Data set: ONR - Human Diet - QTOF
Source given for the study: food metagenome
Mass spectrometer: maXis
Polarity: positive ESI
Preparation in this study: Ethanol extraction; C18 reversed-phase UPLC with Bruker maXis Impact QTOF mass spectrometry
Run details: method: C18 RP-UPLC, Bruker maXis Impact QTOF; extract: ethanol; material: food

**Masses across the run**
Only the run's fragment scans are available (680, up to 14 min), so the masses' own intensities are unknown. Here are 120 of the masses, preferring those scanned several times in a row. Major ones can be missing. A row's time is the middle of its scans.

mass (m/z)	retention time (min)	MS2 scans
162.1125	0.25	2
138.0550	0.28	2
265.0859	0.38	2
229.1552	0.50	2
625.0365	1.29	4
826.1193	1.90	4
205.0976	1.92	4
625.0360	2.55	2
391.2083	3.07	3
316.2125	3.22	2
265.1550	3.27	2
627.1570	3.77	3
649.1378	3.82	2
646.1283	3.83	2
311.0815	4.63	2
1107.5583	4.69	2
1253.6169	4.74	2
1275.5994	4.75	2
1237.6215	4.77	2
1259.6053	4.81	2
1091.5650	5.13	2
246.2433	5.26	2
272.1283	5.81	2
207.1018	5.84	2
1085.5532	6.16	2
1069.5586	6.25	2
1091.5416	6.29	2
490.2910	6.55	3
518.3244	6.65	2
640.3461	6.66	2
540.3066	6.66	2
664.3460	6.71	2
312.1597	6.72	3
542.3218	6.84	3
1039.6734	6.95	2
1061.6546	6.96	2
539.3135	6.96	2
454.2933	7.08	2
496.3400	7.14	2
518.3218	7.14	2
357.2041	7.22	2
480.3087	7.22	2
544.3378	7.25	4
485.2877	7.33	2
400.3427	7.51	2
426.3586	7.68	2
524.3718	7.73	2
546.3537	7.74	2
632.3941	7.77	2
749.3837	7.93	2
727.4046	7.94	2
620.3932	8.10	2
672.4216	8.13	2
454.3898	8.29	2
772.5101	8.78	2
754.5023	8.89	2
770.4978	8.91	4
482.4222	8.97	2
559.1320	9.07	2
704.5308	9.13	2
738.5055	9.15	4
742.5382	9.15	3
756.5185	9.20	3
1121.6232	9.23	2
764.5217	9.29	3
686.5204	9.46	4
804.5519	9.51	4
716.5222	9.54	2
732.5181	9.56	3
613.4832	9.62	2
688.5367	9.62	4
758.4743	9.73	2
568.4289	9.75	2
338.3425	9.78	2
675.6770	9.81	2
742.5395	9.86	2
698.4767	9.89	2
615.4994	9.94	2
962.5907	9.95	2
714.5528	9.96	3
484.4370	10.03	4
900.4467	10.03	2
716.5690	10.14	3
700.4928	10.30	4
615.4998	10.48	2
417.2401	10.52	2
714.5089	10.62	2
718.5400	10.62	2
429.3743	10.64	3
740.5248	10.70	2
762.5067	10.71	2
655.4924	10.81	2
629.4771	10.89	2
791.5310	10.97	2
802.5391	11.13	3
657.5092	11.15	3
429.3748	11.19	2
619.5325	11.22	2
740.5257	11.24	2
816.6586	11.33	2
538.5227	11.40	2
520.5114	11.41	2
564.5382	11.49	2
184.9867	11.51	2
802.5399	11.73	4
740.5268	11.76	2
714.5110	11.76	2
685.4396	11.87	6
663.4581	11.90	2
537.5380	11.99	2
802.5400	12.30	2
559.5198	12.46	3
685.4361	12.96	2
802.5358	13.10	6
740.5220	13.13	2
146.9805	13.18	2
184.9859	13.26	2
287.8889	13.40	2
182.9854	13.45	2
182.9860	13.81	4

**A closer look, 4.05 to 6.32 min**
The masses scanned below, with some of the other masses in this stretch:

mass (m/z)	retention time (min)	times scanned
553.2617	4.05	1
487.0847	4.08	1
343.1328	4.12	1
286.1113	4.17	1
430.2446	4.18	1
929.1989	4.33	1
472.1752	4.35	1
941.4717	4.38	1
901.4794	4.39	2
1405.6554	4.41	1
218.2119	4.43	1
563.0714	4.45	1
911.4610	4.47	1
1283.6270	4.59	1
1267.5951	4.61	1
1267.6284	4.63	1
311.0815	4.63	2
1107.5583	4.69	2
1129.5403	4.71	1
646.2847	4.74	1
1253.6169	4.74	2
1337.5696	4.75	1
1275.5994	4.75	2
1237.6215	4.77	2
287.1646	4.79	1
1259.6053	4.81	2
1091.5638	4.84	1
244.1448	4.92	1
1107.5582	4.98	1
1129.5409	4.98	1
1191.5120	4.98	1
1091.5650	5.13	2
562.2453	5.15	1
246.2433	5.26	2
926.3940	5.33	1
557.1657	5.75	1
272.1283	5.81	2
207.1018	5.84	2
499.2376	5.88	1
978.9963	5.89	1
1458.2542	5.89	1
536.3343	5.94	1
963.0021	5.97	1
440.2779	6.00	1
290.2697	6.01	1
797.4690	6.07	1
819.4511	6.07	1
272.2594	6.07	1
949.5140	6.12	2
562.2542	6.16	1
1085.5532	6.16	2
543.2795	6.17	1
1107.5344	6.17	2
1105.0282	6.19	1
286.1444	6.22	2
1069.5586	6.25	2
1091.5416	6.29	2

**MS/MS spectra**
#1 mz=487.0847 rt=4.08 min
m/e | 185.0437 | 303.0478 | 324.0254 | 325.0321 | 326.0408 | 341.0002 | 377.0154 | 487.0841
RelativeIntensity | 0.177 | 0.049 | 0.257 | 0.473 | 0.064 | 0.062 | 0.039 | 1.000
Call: [M+Na]+ of C21H20O12; a weak lead is Hyperoside, O=c1c(OC2OC(CO)C(O)C(O)C2O)c(-c2ccc(O)c(O)c2)oc2cc(O)cc(O)c12 or something close to it. Likely class: Flavonoids.
Peaks:
303.0478: C13H12NaO7+
324.0254: C15H9NaO7+•
325.0321: C15H10NaO7+
326.0408: C15H11NaO7+•
377.0154: C16H9O11+
487.0841: C21H20NaO12+ (precursor)

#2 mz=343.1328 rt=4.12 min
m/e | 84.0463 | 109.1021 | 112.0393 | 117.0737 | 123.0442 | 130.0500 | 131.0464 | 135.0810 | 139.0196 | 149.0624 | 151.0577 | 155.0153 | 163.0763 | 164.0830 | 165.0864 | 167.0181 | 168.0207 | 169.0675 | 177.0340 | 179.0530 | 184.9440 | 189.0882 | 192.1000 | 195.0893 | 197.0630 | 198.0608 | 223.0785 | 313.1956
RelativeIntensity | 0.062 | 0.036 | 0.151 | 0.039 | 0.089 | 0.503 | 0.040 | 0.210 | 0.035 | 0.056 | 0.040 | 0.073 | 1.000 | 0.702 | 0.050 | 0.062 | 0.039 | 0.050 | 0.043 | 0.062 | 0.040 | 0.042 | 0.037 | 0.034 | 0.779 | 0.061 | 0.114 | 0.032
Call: Fragments with one fitting formula: 135.0810 C9H11O+, 130.0500 C5H8NO3+, 123.0442 C7H7O2+, 112.0393 C5H6NO2+.

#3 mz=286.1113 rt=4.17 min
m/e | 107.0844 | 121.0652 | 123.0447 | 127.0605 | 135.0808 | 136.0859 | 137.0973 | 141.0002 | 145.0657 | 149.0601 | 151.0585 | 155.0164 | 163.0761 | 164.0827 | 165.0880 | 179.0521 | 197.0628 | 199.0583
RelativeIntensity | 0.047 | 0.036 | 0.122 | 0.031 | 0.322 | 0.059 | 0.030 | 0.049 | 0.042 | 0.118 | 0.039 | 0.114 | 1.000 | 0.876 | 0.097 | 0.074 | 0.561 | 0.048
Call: Tentative composition C13H20NO4S+. A better scan would help confirm this.
Peaks:
123.0447: C7H7O2+
135.0808: C9H11O+
141.0002: C6H5O2S+
145.0657: C10H9O+
149.0601: C9H9O2+
155.0164: C7H7O2S+
163.0761: C10H11O2+
164.0827: C10H12O2+•
179.0521: C10H11OS+
197.0628: C10H13O2S+ (C3H7NO2 lost)

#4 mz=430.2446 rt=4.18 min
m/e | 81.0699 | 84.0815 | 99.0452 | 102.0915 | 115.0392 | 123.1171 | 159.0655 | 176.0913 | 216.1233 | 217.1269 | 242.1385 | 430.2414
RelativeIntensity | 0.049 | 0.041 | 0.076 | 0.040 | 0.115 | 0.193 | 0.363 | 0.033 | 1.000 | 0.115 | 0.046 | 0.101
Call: Likely COC(=O)CCC(=O)OCCN1C(C)(C)CC(OC(=O)CCC(=O)OC)CC1(C)C (C21H35NO8, [M+H]+). Likely class: Carboxylic acids and derivatives.
Chance of each structure for C21H35NO8 [M+H]+:
COC(=O)CCC(=O)OCCN1C(C)(C)CC(OC(=O)CCC(=O)OC)CC1(C)C: 0.78
other: 0.22
Peaks:
81.0699: C6H9+
84.0815: C5H10N+ tetrahydropyridinium (piperidine type)
99.0452: C5H7O2+
115.0392: C5H7O3+ from *C(=O)CCC(=O)OC
123.1171: C9H15+
159.0655: C7H11O4+ from *CCOC(=O)CCC(=O)OC
216.1233: C10H18NO4+
242.1385: C12H20NO4+
430.2414: C21H36NO8+ (precursor)

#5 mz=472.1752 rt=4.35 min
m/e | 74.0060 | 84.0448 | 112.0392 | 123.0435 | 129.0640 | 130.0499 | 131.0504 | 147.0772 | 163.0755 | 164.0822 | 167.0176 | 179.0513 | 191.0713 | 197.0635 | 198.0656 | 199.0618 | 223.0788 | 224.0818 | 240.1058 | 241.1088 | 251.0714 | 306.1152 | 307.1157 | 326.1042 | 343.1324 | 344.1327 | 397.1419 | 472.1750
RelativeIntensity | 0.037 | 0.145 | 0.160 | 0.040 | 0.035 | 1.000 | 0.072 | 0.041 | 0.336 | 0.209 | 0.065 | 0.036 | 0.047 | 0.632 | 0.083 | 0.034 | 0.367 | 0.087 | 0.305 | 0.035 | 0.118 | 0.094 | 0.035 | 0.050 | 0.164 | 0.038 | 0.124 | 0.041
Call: [M+H]+ of C20H29N3O8S; a weak lead is CC(C)(C)c1cc(O)c(SCC(NC(=O)CCC(N)C(=O)O)C(=O)NCC(=O)O)cc1O or something close to it. Likely class: Carboxylic acids and derivatives.
Chance of each structure for C20H29N3O8S [M+H]+:
CC(C)(C)c1cc(O)c(SCC(NC(=O)CCC(N)C(=O)O)C(=O)NCC(=O)O)cc1O: 0.12
other: 0.88
Peaks:
84.0448: C4H6NO+
112.0392: C5H6NO2+
123.0435: C7H7O2+
130.0499: C5H8NO3+
147.0772: C5H11N2O3+
163.0755: C10H11O2+
164.0822: C8H10N3O+
191.0713: C11H11O3+
197.0635: C10H13O2S+
223.0788: C12H15O2S+
240.1058: C12H18NO2S+
251.0714: C16H11O3+
343.1324: C15H23N2O5S+
472.1750: C20H30N3O8S+ (precursor)

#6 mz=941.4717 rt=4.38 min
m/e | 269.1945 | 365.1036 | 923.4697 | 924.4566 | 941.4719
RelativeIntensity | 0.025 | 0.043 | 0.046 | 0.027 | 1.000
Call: Tentative composition C45H74NaO19+. A better scan would help confirm this.

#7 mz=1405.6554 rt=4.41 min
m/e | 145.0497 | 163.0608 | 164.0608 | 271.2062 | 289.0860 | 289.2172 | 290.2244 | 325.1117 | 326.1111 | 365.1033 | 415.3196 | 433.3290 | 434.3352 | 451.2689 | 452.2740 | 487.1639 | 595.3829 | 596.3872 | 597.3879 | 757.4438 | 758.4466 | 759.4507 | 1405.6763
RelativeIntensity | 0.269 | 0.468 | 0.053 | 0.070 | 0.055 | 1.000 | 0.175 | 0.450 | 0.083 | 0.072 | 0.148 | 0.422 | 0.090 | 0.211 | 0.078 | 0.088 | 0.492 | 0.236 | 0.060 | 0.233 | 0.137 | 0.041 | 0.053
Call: Fragments with one fitting formula: 163.0608 C6H11O5+, 145.0497 C6H9O4+.

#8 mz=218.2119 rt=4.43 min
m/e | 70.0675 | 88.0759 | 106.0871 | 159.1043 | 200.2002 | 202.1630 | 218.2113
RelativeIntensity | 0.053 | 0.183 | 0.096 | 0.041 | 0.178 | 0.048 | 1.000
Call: The ion is C12H28NO2+. A better scan would help confirm this.

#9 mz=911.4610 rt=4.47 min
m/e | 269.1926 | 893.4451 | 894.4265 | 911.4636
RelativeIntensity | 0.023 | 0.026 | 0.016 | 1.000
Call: Tentative composition C44H72NaO18+. A better scan would help confirm this.

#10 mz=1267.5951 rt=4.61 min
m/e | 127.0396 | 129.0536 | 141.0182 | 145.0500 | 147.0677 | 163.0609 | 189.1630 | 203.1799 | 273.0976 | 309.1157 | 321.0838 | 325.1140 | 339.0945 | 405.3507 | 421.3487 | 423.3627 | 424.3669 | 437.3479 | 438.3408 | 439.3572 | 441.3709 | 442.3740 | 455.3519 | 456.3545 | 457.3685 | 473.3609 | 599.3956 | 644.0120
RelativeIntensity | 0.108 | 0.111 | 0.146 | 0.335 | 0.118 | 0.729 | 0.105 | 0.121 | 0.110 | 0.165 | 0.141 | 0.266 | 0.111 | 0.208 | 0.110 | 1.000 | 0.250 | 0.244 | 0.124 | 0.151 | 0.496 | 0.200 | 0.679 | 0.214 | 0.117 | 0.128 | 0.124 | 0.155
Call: [M+H]+ of C59H94O29; a weak lead is dianversicoside G, CC1(C)CCC2(C(=O)OC3OC(COC4OC(CO)C(O)C(O)C4OC4OC(CO)C(O)C(O)C4O)C(O)C(OC4OC(CO)C(O)C(O)C4O)C3O)CCC3(C)C(=CCC4C5(C)CCC(OC6OCC(O)C(O)C6O)C(C)(C(=O)O)C5CCC43C)C2C1 or something close to it. Likely class: Prenol lipids.
Peaks:
127.0396: C6H7O3+
141.0182: C6H5O4+
145.0500: C6H9O4+
163.0609: C6H11O5+
203.1799: C15H23+
273.0976: C12H17O7+
325.1140: C12H21O10+
421.3487: C30H45O+
423.3627: C30H47O+
437.3479: C23H49O7+
439.3572: C30H47O2+
455.3519: C30H47O3+
457.3685: C30H49O3+

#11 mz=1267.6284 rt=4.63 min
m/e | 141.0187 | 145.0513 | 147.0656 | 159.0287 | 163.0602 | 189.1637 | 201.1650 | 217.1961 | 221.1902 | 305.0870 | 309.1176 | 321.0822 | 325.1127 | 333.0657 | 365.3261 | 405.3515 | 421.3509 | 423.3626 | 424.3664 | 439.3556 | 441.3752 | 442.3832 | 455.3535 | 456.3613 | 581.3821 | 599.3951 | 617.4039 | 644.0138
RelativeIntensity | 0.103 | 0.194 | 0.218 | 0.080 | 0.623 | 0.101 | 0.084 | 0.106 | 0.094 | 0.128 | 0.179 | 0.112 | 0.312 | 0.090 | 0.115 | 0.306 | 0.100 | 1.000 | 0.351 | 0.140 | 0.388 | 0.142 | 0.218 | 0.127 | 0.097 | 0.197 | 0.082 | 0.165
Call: [M+H]+ of C60H98O28; a weak lead is CC1OC(OC2C(OC3C(OC4CCC5(C)C(CCC6(C)C5CC=C5C7CC(C)(C)CC(OC8OC(CO)C(O)C(O)C8OC8OC(CO)C(O)C(O)C8O)C7(C)CCC56C)C4(C)CO)OC(C(=O)O)C(O)C3O)OC(CO)C(O)C2O)C(O)C(O)C1O or something close to it. Likely class: Prenol lipids.
Peaks:
141.0187: C6H5O4+
147.0656: C6H11O4+
159.0287: C6H7O5+
163.0602: C6H11O5+
189.1637: C14H21+
201.1650: C15H21+
217.1961: C16H25+
221.1902: C15H25O+
305.0870: C12H17O9+
309.1176: C12H21O9+
321.0822: C12H17O10+
325.1127: C12H21O10+
405.3515: C30H45+
423.3626: C30H47O+
441.3752: C30H49O2+
455.3535: C30H47O3+
456.3613: C30H48O3+•

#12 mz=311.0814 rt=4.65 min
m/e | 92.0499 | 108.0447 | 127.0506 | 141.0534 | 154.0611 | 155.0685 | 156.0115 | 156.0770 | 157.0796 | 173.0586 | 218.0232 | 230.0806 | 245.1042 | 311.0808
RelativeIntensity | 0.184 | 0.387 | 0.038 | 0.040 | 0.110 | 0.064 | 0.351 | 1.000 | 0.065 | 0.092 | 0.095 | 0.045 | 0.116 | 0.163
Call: Likely Sulfadimethoxine, COc1cc(NS(=O)(=O)c2ccc(N)cc2)nc(OC)n1 (C12H14N4O4S, [M+H]+). Likely class: Benzene and substituted derivatives.
Chance of each structure for C12H14N4O4S [M+H]+:
Sulfadimethoxine, COc1cc(NS(=O)(=O)c2ccc(N)cc2)nc(OC)n1: 0.79
sulphamoprine, COc1cc(OC)nc(NS(=O)(=O)c2ccc(N)cc2)n1: 0.09
Sulfadoxine, COc1ncnc(NS(=O)(=O)c2ccc(N)cc2)c1OC: 0.05
other: 0.07
Peaks:
92.0499: C6H6N+ from *c1ccc(N)cc1
108.0447: C6H6NO+
154.0611: C6H8N3O2+ from *Nc1cc(OC)nc(OC)n1
156.0115: C6H6NO2S+ from *S(=O)(=O)c1ccc(N)cc1
156.0770: C6H10N3O2+ from *Nc1cc(OC)nc(OC)n1
218.0232: C6H8N3O4S+ from *S(=O)(=O)Nc1cc(OC)nc(OC)n1
245.1042: C12H13N4O2+ (H2O2S lost)
311.0808: C12H15N4O4S+ (precursor)

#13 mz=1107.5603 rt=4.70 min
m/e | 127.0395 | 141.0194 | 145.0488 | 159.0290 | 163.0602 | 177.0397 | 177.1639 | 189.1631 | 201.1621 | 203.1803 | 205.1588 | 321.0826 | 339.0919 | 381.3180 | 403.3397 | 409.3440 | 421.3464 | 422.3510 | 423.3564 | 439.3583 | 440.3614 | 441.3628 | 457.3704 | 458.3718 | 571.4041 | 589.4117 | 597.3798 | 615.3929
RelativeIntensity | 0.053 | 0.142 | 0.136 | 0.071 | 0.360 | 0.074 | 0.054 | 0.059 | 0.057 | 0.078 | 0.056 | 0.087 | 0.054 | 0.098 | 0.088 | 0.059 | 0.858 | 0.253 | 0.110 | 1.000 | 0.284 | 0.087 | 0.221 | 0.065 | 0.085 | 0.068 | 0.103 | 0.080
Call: Level 3: C53H86O24 | [M+H]+ | CC1(C)CC2C3=CCC4C5(C)CCC(OC6OC(C(=O)O)C(O)C(O)C6OC6OC(CO)C(O)C(O)C6O)C(C)(CO)C5CCC4(C)C3(C)CCC2(C)C(OC2OCC(O)C(OC3OC(CO)C(O)C(O)C3O)C2O)C1O or isomer. Class: Lipids and lipid-like molecules / Prenol lipids.
Peaks:
127.0395: C6H7O3+
141.0194: C6H5O4+
159.0290: C6H7O5+
163.0602: C6H11O5+
177.1639: C13H21+
203.1803: C15H23+
321.0826: C12H17O10+
339.0919: C12H19O11+
421.3464: C30H45O+
439.3583: C30H47O2+

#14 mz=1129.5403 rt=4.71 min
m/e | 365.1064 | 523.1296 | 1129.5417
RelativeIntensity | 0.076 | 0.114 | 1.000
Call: Appears at about the same time as scan 13, and the two masses fit one molecule, C53H86O24, as [M+H]+ there and [M+Na]+ here. The ion is then C53H86NaO24+.

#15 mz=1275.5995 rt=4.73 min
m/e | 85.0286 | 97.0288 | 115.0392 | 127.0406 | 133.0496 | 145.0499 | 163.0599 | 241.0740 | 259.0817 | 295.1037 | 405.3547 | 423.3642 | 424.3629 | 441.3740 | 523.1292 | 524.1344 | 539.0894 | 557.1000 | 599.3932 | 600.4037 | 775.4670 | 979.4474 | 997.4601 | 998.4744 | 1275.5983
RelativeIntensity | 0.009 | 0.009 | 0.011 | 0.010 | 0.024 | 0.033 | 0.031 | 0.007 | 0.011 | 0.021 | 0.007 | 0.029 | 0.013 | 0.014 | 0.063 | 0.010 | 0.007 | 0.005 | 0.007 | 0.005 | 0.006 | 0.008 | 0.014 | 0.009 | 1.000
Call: Ion C59H96NaO28+, likely [M+Na]+ of C59H96O28; structure open. This ion alone may not settle the call.
Peaks:
85.0286: C4H5O2+
97.0288: C5H5O2+
115.0392: C5H7O3+
133.0496: C5H9O4+
145.0499: C6H9O4+
163.0599: C6H11O5+
259.0817: C11H15O7+
295.1037: C11H19O9+
423.3642: C30H47O+
441.3740: C30H49O2+
775.4670: C43H67O12+
979.4474: C38H75O28+
997.4601: C47H74NaO21+
1275.5983: C59H96NaO28+ (precursor)

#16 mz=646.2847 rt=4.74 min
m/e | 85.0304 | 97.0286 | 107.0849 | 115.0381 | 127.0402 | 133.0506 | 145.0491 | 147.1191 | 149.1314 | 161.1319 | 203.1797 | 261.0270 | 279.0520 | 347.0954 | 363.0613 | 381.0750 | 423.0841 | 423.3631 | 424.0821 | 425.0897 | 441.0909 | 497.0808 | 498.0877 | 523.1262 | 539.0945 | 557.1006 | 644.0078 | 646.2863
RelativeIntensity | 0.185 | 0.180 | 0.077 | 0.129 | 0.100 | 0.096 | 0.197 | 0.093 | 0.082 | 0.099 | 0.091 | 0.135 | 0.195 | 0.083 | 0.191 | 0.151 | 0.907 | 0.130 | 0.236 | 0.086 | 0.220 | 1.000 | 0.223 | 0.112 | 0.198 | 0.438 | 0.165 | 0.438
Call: Fragments with one fitting formula: 97.0286 C5H5O2+.

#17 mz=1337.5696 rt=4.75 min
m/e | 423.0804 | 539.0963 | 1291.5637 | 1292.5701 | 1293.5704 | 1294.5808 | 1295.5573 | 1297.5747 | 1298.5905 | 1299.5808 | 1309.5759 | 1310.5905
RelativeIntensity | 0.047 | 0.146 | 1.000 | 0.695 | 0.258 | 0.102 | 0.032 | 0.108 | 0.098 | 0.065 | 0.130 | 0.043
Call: Precursor loses CO to 1309.5759, CH2O2 to 1291.5637.

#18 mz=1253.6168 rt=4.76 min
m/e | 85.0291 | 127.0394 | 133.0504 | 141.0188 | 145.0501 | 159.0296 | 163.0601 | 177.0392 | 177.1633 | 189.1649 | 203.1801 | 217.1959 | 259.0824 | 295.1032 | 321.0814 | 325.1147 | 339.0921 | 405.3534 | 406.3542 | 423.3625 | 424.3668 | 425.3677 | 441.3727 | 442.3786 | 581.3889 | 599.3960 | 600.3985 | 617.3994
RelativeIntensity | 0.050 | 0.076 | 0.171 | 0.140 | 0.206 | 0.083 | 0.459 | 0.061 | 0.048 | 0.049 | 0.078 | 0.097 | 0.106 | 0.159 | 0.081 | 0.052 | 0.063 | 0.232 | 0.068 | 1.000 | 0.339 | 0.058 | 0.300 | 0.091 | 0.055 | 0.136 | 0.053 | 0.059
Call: Appears at about the same time as scan 15, and together they fit one molecule, C59H96O28, as [M+Na]+ there and [M+H]+ here. [M+H]+ of C59H96O28; a weak lead is CC1(C)CC(OC2OCC(O)C(O)C2OC2OC(CO)C(O)C(O)C2O)C2(C)CCC3(C)C(=CCC4C5(C)CCC(OC6OC(C(=O)O)C(O)C(O)C6OC6OC(CO)C(O)C(O)C6OC6OC(CO)C(O)C(O)C6O)C(C)(CO)C5CCC43C)C2C1 or something close to it.
Peaks:
85.0291: C4H5O2+
127.0394: C6H7O3+
133.0504: C5H9O4+
141.0188: C6H5O4+
145.0501: C6H9O4+
159.0296: C6H7O5+
163.0601: C6H11O5+
177.0392: C6H9O6+
177.1633: C13H21+
189.1649: C14H21+
203.1801: C15H23+
217.1959: C16H25+
259.0824: C11H15O7+
295.1032: C11H19O9+
321.0814: C12H17O10+
325.1147: C12H21O10+
339.0921: C12H19O11+
405.3534: C30H45+
423.3625: C30H47O+
441.3727: C30H49O2+

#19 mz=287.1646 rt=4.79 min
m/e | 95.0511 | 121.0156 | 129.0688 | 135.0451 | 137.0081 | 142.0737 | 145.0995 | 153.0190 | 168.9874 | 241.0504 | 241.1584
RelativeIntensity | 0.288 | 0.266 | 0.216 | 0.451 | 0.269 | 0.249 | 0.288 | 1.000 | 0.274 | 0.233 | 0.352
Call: Tentative composition C18H23O3+.

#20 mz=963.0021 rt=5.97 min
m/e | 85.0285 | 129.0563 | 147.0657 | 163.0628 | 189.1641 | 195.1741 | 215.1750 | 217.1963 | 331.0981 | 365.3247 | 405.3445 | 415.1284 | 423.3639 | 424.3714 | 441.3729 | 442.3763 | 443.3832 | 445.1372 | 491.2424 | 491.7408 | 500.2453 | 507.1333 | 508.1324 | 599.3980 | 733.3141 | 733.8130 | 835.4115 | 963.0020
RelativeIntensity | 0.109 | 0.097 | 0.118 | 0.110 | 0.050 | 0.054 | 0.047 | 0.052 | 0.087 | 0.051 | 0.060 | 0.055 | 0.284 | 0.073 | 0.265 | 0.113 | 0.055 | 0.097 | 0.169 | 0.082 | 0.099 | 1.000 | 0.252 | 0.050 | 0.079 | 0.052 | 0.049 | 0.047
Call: Fragments with one fitting formula: 147.0657 C6H11O4+, 85.0285 C4H5O2+.

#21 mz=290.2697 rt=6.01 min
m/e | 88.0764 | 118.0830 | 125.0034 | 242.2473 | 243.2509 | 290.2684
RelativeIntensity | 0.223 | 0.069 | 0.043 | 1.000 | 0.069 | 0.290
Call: Tentative composition C16H36NO3+.

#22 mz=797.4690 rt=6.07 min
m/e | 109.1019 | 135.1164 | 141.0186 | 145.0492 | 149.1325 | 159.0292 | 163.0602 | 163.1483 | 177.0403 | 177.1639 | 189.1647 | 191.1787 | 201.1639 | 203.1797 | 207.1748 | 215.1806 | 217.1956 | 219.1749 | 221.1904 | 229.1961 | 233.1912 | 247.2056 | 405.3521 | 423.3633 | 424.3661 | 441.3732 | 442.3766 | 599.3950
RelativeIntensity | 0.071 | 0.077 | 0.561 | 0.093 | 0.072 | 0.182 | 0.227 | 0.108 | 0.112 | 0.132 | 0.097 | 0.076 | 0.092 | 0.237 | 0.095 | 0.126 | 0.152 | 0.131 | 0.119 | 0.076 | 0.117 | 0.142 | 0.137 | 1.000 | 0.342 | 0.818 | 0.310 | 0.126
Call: [M+H]+ of C42H68O14; a weak lead is Soyasaponin III, CC1(C)CC(O)C2(C)CCC3(C)C(=CCC4C5(C)CCC(OC6OC(C(=O)O)C(O)C(O)C6OC6OC(CO)C(O)C(O)C6O)C(C)(CO)C5CCC43C)C2C1 or something close to it. Likely class: Prenol lipids.
Peaks:
109.1019: C8H13+
135.1164: C10H15+
141.0186: C6H5O4+
145.0492: C6H9O4+
149.1325: C11H17+
159.0292: C6H7O5+
163.0602: C6H11O5+
163.1483: C12H19+
177.0403: C6H9O6+
177.1639: C13H21+
189.1647: C14H21+
201.1639: C15H21+
203.1797: C15H23+
207.1748: C14H23O+
215.1806: C16H23+
217.1956: C16H25+
219.1749: C15H23O+
221.1904: C15H25O+
229.1961: C17H25+
233.1912: C16H25O+
247.2056: C17H27O+
405.3521: C30H45+
423.3633: C30H47O+
441.3732: C30H49O2+
599.3950: C36H55O7+

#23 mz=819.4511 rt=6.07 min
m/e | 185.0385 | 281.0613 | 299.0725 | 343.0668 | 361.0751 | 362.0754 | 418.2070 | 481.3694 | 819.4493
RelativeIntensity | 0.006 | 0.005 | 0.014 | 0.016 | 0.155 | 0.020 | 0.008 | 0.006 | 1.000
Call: Appears at about the same time as scan 22, and the two masses fit one molecule, C42H68O14, as [M+H]+ there and [M+Na]+ here. [M+Na]+ of C42H68O14; a weak lead is Soyasaponin III, CC1(C)CC(O)C2(C)CCC3(C)C(=CCC4C5(C)CCC(OC6OC(C(=O)O)C(O)C(O)C6OC6OC(CO)C(O)C(O)C6O)C(C)(CO)C5CCC43C)C2C1 or something close to it. Likely class: Prenol lipids.
Peaks:
343.0668: C14H15O10+
361.0751: C12H18NaO11+
819.4493: C42H68NaO14+ (precursor)

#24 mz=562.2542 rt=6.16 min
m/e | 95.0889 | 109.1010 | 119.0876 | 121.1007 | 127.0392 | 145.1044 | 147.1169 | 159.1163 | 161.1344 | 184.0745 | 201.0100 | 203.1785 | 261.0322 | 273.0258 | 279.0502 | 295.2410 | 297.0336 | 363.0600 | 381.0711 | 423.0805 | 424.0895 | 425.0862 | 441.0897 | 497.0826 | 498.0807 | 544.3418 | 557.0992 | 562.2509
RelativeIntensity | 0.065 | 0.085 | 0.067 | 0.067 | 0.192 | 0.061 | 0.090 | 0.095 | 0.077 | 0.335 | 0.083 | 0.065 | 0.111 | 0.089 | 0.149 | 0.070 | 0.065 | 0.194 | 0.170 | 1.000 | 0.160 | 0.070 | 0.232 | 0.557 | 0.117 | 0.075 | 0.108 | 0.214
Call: Fragments with one fitting formula: 147.1169 C11H15+, 127.0392 C6H7O3+, 109.1010 C8H13+.

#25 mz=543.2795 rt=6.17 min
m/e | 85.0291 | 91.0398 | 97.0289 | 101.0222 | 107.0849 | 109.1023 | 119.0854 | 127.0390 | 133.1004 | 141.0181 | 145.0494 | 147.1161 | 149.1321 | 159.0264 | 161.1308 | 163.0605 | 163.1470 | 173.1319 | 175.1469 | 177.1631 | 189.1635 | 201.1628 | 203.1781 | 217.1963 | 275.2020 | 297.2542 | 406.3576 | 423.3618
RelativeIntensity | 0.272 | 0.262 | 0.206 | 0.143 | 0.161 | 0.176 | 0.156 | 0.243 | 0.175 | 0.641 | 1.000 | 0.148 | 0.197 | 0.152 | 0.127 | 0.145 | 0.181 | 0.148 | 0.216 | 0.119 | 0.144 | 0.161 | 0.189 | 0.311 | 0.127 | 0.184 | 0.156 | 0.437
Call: Tentative composition C27H43O11+. This spectrum alone may not be enough to confirm it.
Chance of each structure for C27H42O11 [M+H]+:
Cortolone-3-glucuronide, CC12CC(OC3OC(C(=O)O)C(O)C(O)C3O)CCC1CCC1C2C(=O)CC2(C)C1CCC2(O)C(O)CO: 0.13
CC12CCC(OC3OC(C(=O)O)C(O)C(O)C3O)CC1CCC1C2C(=O)CC2(C)C1CCC2(O)C(O)CO: 0.07
other: 0.80
Peaks:
85.0291: C4H5O2+
91.0398: C3H7O3+
97.0289: C5H5O2+
107.0849: C8H11+
109.1023: C8H13+
119.0854: C9H11+
127.0390: C6H7O3+
141.0181: C6H5O4+
145.0494: C6H9O4+
149.1321: C11H17+
163.0605: C6H11O5+
173.1319: C13H17+
189.1635: C14H21+
217.1963: C16H25+
275.2020: C18H27O2+

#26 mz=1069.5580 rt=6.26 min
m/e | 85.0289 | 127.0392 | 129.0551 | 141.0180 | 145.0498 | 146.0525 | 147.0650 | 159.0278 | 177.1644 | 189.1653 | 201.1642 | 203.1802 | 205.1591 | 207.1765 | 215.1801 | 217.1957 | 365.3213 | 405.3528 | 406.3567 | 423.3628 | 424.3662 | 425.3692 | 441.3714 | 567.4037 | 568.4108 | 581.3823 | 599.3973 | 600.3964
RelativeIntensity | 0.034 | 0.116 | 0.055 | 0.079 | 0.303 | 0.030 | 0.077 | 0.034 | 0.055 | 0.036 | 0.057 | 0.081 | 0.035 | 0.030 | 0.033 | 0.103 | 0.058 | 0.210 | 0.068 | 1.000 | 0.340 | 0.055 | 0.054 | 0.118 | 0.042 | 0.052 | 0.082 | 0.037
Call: [M+H]+ of C54H84O21; probably Soyasaponin bg, CC1=C(O)C(=O)CC(OC2CC(C)(C)CC3C4=CCC5C6(C)CCC(OC7OC(C(=O)O)C(O)C(O)C7OC7OC(CO)C(O)C(O)C7OC7OC(C)C(O)C(O)C7O)C(C)(CO)C6CCC5(C)C4(C)CCC23C)O1 or a near isomer.
Peaks:
127.0392: C6H7O3+
129.0551: C6H9O3+
141.0180: C6H5O4+
145.0498: C6H9O4+
147.0650: C6H11O4+
177.1644: C13H21+
201.1642: C15H21+
203.1802: C15H23+
217.1957: C16H25+
365.3213: C27H41+
405.3528: C30H45+
423.3628: C30H47O+
599.3973: C36H55O7+

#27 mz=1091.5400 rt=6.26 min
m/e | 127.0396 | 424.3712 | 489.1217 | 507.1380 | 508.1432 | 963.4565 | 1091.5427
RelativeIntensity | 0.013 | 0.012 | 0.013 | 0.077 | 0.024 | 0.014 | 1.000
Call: Appears at about the same time as scan 26, and together they fit one molecule, C54H84O21, as [M+H]+ there and [M+Na]+ here. [M+Na]+ of C54H84O21; probably Soyasaponin bg, CC1=C(O)C(=O)CC(OC2CC(C)(C)CC3C4=CCC5C6(C)CCC(OC7OC(C(=O)O)C(O)C(O)C7OC7OC(CO)C(O)C(O)C7OC7OC(C)C(O)C(O)C7O)C(C)(CO)C6CCC5(C)C4(C)CCC23C)O1 or a near isomer. Likely class: Prenol lipids. A better scan would help confirm this.
Peaks:
127.0396: C6H7O3+
424.3712: C30H48O+•
489.1217: C18H26NaO14+
963.4565: C47H72NaO19+
1091.5427: C54H84NaO21+ (precursor)

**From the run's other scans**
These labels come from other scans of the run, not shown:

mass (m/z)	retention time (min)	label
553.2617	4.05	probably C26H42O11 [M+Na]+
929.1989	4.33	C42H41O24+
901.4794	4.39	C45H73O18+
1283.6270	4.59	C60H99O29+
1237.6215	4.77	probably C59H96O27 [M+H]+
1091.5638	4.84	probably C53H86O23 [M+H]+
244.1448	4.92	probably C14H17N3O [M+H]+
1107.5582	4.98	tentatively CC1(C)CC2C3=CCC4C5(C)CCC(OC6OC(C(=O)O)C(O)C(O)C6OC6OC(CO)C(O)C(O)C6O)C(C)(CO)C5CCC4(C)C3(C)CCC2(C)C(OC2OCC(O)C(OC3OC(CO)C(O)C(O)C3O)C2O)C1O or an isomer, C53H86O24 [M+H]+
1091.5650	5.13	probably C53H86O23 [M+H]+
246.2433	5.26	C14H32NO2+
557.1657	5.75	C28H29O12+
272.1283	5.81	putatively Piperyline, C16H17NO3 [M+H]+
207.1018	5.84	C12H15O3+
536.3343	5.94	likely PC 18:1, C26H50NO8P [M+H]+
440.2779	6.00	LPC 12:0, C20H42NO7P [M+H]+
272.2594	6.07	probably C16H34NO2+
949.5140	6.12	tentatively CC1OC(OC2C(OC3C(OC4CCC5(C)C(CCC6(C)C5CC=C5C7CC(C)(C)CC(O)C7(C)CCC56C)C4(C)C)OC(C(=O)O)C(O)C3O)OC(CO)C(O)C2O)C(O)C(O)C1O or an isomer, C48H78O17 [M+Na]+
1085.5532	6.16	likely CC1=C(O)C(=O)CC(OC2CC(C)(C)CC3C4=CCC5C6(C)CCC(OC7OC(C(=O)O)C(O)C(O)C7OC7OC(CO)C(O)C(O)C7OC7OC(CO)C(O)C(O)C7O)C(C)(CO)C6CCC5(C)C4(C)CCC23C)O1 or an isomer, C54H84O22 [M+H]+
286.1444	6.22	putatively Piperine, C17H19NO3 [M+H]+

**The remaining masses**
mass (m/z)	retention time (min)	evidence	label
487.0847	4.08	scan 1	tentatively Hyperoside or an isomer, C21H20O12 [M+Na]+
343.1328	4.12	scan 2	unknown
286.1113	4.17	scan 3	tentatively C13H20NO4S+
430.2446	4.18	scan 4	likely COC(=O)CCC(=O)OCCN1C(C)(C)CC(OC(=O)CCC(=O)OC)CC1(C)C, C21H35NO8 [M+H]+, usually a lab contaminant
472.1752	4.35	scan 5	tentatively CC(C)(C)c1cc(O)c(SCC(NC(=O)CCC(N)C(=O)O)C(=O)NCC(=O)O)cc1O or an isomer, C20H29N3O8S [M+H]+
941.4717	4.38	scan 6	tentatively C45H74NaO19+
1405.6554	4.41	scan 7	unknown
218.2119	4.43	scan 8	probably C12H28NO2+
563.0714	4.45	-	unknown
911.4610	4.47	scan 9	tentatively C44H72NaO18+
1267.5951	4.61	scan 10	tentatively dianversicoside G or an isomer, C59H94O29 [M+H]+
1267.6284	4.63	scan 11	tentatively CC1OC(OC2C(OC3C(OC4CCC5(C)C(CCC6(C)C5CC=C5C7CC(C)(C)CC(OC8OC(CO)C(O)C(O)C8OC8OC(CO)C(O)C(O)C8O)C7(C)CCC56C)C4(C)CO)OC(C(=O)O)C(O)C3O)OC(CO)C(O)C2O)C(O)C(O)C1O or an isomer, C60H98O28 [M+H]+
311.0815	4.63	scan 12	likely Sulfadimethoxine, C12H14N4O4S [M+H]+, often an added standard
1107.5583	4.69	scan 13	tentatively CC1(C)CC2C3=CCC4C5(C)CCC(OC6OC(C(=O)O)C(O)C(O)C6OC6OC(CO)C(O)C(O)C6O)C(C)(CO)C5CCC4(C)C3(C)CCC2(C)C(OC2OCC(O)C(OC3OC(CO)C(O)C(O)C3O)C2O)C1O or an isomer, C53H86O24 [M+H]+
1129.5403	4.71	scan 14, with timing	probably [M+Na]+ of the molecule that gives 1107.5583 (C53H86O24)
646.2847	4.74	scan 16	unknown
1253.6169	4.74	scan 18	tentatively CC1(C)CC(OC2OCC(O)C(O)C2OC2OC(CO)C(O)C(O)C2O)C2(C)CCC3(C)C(=CCC4C5(C)CCC(OC6OC(C(=O)O)C(O)C(O)C6OC6OC(CO)C(O)C(O)C6OC6OC(CO)C(O)C(O)C6O)C(C)(CO)C5CCC43C)C2C1 or an isomer, C59H96O28 [M+H]+
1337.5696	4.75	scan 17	unknown
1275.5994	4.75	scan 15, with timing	probably [M+Na]+ of the molecule that gives 1253.6169 (C59H96O28)
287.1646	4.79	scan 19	tentatively C18H23O3+
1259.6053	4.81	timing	probably [M+Na]+ of the molecule that gives 1237.6215 (C59H96O27)
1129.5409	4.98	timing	probably [M+Na]+ of the molecule that gives 1107.5582 (C53H86O24)
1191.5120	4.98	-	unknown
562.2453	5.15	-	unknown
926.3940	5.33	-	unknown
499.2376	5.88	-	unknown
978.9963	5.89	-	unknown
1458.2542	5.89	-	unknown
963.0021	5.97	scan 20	unknown
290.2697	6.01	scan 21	tentatively C16H36NO3+
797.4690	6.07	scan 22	tentatively Soyasaponin III or an isomer, C42H68O14 [M+H]+
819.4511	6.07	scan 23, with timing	probably [M+Na]+ of the molecule that gives 797.4690 (tentatively Soyasaponin III or an isomer)
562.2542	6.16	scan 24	unknown
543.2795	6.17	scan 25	tentatively C27H43O11+
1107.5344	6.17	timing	probably [M+Na]+ of the molecule that gives 1085.5532 (C54H84O22)
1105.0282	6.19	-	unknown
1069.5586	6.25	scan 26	likely Soyasaponin bg or an isomer, C54H84O21 [M+H]+
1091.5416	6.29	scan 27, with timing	probably [M+Na]+ of the molecule that gives 1069.5586 (likely Soyasaponin bg or an isomer)

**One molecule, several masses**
- At 4.69 min, 2 masses probably come from one molecule, tentatively CC1(C)CC2C3=CCC4C5(C)CCC(OC6OC(C(=O)O)C(O)C(O)C6OC6OC(CO)C(O)C(O)C6O)C(C)(CO)C5CCC4(C)C3(C)CCC2(C)C(OC2OCC(O)C(OC3OC(CO)C(O)C(O)C3O)C2O)C1O or an isomer (C53H86O24): 1107.5583 [M+H]+ and 1129.5403 [M+Na]+.
- At 4.74 min, 2 masses probably come from one molecule, tentatively CC1(C)CC(OC2OCC(O)C(O)C2OC2OC(CO)C(O)C(O)C2O)C2(C)CCC3(C)C(=CCC4C5(C)CCC(OC6OC(C(=O)O)C(O)C(O)C6OC6OC(CO)C(O)C(O)C6OC6OC(CO)C(O)C(O)C6O)C(C)(CO)C5CCC43C)C2C1 or an isomer (C59H96O28): 1253.6169 [M+H]+ and 1275.5994 [M+Na]+.
- At 4.77 min, 2 masses probably come from one molecule, C59H96O27: 1237.6215 [M+H]+ and 1259.6053 [M+Na]+.
- At 4.98 min, 2 masses probably come from one molecule, tentatively CC1(C)CC2C3=CCC4C5(C)CCC(OC6OC(C(=O)O)C(O)C(O)C6OC6OC(CO)C(O)C(O)C6O)C(C)(CO)C5CCC4(C)C3(C)CCC2(C)C(OC2OCC(O)C(OC3OC(CO)C(O)C(O)C3O)C2O)C1O or an isomer (C53H86O24): 1107.5582 [M+H]+ and 1129.5409 [M+Na]+.
- At 6.07 min, 2 masses probably come from one molecule, tentatively Soyasaponin III or an isomer (C42H68O14): 797.4690 [M+H]+ and 819.4511 [M+Na]+.
- At 6.16 min, 2 masses probably come from one molecule, likely CC1=C(O)C(=O)CC(OC2CC(C)(C)CC3C4=CCC5C6(C)CCC(OC7OC(C(=O)O)C(O)C(O)C7OC7OC(CO)C(O)C(O)C7OC7OC(CO)C(O)C(O)C7O)C(C)(CO)C6CCC5(C)C4(C)CCC23C)O1 or an isomer (C54H84O22): 1085.5532 [M+H]+ and 1107.5344 [M+Na]+.
- At 6.25 min, 2 masses probably come from one molecule, likely Soyasaponin bg or an isomer (C54H84O21): 1069.5586 [M+H]+ and 1091.5416 [M+Na]+.